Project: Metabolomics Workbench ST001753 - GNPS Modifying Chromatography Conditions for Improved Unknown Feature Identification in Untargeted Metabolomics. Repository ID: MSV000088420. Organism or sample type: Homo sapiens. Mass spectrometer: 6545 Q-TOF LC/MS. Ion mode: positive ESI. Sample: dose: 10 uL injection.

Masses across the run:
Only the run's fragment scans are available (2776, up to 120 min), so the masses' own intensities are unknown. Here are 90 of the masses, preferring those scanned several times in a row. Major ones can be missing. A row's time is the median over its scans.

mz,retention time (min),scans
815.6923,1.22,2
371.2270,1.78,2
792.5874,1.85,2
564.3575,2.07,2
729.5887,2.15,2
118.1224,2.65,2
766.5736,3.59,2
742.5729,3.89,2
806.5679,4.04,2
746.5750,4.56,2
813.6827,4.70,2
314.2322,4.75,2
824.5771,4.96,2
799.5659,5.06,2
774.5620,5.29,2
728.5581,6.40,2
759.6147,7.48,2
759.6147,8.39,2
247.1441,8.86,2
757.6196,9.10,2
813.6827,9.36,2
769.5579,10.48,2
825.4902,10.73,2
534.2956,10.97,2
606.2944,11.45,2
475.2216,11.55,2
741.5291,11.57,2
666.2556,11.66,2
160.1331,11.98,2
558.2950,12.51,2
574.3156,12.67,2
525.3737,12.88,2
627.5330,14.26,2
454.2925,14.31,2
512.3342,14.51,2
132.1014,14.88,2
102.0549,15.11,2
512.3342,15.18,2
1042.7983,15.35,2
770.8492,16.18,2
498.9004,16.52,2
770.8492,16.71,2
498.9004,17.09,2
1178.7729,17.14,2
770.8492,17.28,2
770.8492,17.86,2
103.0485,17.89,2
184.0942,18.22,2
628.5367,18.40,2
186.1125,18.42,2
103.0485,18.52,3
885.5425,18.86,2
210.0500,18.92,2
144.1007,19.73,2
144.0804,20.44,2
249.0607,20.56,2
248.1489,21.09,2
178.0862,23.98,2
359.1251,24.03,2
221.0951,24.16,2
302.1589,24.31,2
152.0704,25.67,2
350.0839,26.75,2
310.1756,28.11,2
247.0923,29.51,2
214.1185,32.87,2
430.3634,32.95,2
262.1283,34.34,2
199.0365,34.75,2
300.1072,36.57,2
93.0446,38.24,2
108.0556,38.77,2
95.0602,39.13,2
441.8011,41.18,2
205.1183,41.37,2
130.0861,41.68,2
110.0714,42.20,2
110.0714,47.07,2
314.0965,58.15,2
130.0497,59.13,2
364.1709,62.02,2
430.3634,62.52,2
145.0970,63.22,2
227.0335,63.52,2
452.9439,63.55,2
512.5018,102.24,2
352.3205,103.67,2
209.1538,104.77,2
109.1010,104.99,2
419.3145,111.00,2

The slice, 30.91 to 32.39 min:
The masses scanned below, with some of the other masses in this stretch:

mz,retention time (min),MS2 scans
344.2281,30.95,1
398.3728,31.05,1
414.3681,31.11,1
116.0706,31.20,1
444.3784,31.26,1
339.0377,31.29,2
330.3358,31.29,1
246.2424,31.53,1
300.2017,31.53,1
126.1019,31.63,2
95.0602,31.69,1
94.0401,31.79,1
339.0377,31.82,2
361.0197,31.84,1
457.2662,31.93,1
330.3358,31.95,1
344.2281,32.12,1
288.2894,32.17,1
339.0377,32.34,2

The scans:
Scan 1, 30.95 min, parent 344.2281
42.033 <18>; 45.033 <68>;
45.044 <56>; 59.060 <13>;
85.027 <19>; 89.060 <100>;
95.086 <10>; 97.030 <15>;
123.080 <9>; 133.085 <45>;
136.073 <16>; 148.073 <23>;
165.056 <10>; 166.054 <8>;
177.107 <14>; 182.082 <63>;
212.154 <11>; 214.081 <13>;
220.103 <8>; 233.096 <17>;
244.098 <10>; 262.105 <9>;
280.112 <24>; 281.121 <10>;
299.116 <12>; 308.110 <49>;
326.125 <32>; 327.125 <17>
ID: Fragments with one fitting formula: 123.080 C8H11O+, 89.060 C4H9O2+, 59.060 C2H7N2+, 45.033 C2H5O+, 42.033 C2H4N+. Possible markers: 89.060 (polyethylene glycol unit).

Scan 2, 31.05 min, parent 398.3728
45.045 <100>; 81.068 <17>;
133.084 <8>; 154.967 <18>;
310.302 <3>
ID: Candidate ion formulas, none certain: C23H48N3O2+ 0.18.

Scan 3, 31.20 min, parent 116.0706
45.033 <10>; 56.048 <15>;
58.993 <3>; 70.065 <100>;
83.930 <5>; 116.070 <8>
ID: Likely formula C5H9NO2 ([M+H]+, ion C5H10NO2+). Class: Carboxylic acids and derivatives.
Ranked candidates for C5H9NO2 [M+H]+:
- 1-methylazetidine-2-carboxylic acid, CN1CCC1C(=O)O 0.37
- Proline, O=C(O)C1CCCN1 0.04
- something else 0.59
Peak formulas, by exact mass:
- 45.033 C2H5O+ loss of C3H5NO
- 70.065 C4H8N+ loss of CH2O2
- 116.070 precursor

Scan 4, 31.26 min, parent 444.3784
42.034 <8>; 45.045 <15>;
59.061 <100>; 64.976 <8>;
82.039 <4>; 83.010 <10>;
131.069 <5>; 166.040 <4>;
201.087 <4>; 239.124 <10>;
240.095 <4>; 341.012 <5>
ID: Candidate ion formulas, none certain: C24H50N3O4+ 0.44. Fragments with one fitting formula: 59.061 C2H7N2+, 42.034 C2H4N+.

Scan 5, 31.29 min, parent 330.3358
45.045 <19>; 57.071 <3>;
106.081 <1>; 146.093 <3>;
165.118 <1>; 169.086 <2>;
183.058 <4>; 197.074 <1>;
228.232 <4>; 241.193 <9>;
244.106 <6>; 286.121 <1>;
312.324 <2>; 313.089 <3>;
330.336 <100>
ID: Ion formula probably C20H44NO2+.

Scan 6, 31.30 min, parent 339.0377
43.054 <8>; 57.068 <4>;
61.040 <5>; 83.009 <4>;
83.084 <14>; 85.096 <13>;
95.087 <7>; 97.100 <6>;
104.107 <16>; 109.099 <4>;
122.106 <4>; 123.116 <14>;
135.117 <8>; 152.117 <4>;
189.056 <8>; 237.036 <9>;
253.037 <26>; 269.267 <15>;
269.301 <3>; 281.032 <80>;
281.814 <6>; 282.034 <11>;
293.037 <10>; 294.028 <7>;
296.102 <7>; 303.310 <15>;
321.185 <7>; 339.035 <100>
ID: Neutral losses: C3H2O3 to 253.037. Fragments with one fitting formula: 135.117 C10H15+, 123.116 C9H15+, 104.107 C5H14NO+, 43.054 C3H7+. Possible markers: 104.107 (choline).

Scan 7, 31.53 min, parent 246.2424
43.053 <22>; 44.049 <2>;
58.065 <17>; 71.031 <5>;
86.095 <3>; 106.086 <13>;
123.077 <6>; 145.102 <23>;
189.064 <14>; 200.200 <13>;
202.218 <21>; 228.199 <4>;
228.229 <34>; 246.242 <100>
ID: Ion formula probably C14H32NO2+.

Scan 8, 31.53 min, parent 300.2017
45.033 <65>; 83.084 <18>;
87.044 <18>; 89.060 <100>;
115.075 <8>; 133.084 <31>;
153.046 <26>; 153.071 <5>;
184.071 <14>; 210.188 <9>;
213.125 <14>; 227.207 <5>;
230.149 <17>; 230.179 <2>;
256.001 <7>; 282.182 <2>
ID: Likely Hexaethylene glycol, OCCOCCOCCOCCOCCOCCO (C12H26O7, [M+NH4]+).
Ranked candidates for C12H26O7 [M+NH4]+:
- Hexaethylene glycol, OCCOCCOCCOCCOCCOCCO 0.86
- something else 0.14
Peak formulas, by exact mass:
- 45.033 C2H5O+
- 83.084 C6H11+
- 87.044 C4H7O2+
- 89.060 C4H9O2+
- 115.075 C6H11O2+

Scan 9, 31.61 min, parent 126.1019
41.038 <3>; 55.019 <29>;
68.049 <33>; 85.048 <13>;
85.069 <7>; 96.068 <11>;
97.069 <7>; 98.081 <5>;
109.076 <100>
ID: Likely formula C6H11N3 ([M+H]+, ion C6H12N3+).
Peak formulas, by exact mass:
- 68.049 C4H6N+ loss of C2H6N2
- 109.076 C6H9N2+ loss of NH3

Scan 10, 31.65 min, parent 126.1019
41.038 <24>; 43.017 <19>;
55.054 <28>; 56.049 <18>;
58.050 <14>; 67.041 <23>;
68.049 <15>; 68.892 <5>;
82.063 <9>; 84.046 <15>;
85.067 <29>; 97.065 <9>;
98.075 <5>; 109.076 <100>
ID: [M+H]+ of C6H11N3; a weak lead is 1-Methylhistamine, Cn1cnc(CCN)c1 or something close to it. Class: Organonitrogen compounds.
Ranked candidates for C6H11N3 [M+H]+:
- 1-Methylhistamine, Cn1cnc(CCN)c1 0.47
- 4-Methylhistamine, Cc1[nH]cnc1CCN 0.08
- something else 0.45
Peak formulas, by exact mass:
- 41.038 C3H5+ loss of C3H7N3
- 55.054 C4H7+ loss of C2H5N3
- 56.049 C3H6N+ loss of C3H6N2
- 68.049 C4H6N+ loss of C2H6N2
- 109.076 C6H9N2+ loss of NH3

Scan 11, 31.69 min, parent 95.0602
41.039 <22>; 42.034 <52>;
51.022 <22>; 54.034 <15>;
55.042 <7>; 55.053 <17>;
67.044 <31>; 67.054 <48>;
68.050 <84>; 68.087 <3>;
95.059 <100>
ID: Likely formula C5H6N2 ([M+H]+, ion C5H7N2+).
Peak formulas, by exact mass:
- 41.039 C3H5+ loss of C2H2N2
- 42.034 C2H4N+ loss of C3H3N
- 51.022 C4H3+ loss of CH4N2
- 54.034 C3H4N+ loss of C2H3N
- 68.050 C4H6N+ loss of HCN

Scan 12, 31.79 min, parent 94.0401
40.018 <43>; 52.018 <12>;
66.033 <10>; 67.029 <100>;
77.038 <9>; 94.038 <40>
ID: Likely formula C4H3N3 ([M+H]+, ion C4H4N3+).
Ranked candidates for C4H3N3 [M+H]+:
- 1H-imidazole-5-carbonitrile, N#Cc1cnc[nH]1 0.08
- 2-(aminomethylidene)propanedinitrile, N#CC(C#N)=CN 0.07
- something else 0.85
Peak formulas, by exact mass:
- 40.018 C2H2N+ loss of C2H2N2
- 52.018 C3H2N+ loss of CH2N2
- 67.029 C3H3N2+ loss of HCN

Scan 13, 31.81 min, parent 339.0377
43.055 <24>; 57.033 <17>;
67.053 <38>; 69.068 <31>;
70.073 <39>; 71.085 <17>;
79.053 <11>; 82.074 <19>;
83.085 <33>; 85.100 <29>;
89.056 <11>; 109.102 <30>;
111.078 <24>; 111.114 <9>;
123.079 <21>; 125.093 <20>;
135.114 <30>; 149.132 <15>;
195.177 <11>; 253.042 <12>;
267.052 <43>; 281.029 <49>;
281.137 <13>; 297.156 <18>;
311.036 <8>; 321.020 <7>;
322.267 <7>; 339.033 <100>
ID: Fragments with one fitting formula: 83.085 C6H11+, 57.033 C3H5O+.

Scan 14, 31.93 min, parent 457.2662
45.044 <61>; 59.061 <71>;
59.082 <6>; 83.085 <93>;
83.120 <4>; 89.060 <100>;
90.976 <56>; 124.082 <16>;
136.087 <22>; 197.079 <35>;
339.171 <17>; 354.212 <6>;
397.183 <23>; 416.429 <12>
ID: Fragments with one fitting formula: 136.087 C7H10N3+, 89.060 C4H9O2+, 83.085 C6H11+. Possible markers: 89.060 (polyethylene glycol unit).

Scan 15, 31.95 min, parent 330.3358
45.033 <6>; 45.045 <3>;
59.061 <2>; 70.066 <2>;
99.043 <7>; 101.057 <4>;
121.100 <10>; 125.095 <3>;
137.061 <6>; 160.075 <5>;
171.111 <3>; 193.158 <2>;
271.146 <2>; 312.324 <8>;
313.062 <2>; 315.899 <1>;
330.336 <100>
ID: Ion formula probably C20H44NO2+.

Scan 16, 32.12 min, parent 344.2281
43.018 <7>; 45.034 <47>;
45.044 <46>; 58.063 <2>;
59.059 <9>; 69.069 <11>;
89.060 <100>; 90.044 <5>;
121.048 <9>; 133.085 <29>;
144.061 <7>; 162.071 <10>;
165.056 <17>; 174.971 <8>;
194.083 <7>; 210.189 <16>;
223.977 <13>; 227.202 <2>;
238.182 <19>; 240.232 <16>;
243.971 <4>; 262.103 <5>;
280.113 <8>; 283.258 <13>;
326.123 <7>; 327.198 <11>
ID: Fragments with one fitting formula: 89.060 C4H9O2+, 43.018 C2H3O+. Possible markers: 89.060 (polyethylene glycol unit).

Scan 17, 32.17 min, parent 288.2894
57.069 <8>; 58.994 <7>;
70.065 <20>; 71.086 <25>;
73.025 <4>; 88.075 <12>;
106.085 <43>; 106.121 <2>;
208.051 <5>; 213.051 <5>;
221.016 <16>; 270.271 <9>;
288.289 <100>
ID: Composition C17H38NO2+; not identified further.

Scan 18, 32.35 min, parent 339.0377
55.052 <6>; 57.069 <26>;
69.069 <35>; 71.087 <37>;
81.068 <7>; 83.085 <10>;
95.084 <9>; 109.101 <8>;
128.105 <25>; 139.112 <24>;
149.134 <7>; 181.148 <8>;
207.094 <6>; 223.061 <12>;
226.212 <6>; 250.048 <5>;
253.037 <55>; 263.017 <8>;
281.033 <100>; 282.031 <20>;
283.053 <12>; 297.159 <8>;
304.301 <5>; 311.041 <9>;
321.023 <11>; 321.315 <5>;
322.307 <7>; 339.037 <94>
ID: Neutral losses: C3H2O3 to 253.037. Fragments with one fitting formula: 109.101 C8H13+, 83.085 C6H11+, 57.069 C4H9+.

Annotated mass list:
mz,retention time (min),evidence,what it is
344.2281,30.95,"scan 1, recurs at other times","unassigned (perhaps background, or a peak's tail)"
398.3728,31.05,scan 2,unassigned
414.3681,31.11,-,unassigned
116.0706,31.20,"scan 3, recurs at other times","probably C5H9NO2 [M+H]+ (perhaps background, or a peak's tail)"
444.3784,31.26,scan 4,unassigned
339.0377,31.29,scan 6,unassigned
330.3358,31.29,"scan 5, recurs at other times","tentatively C20H44NO2+ (perhaps background, or a peak's tail)"
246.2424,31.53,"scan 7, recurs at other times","tentatively C14H32NO2+ (perhaps background, or a peak's tail)"
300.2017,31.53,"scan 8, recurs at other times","likely Hexaethylene glycol, C12H26O7 [M+NH4]+, usually a lab contaminant (perhaps background, or a peak's tail)"
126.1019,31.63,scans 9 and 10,"tentatively 1-Methylhistamine or an isomer, C6H11N3 [M+H]+"
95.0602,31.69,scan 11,probably C5H6N2 [M+H]+
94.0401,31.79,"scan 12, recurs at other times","probably C4H3N3 [M+H]+ (perhaps background, or a peak's tail)"
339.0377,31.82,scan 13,unassigned
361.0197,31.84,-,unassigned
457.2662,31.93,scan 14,unassigned
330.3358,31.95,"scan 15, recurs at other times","tentatively C20H44NO2+ (perhaps background, or a peak's tail)"
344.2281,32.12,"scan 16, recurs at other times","unassigned (perhaps background, or a peak's tail)"
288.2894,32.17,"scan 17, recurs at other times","probably C17H38NO2+ (perhaps background, or a peak's tail)"
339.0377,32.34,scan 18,unassigned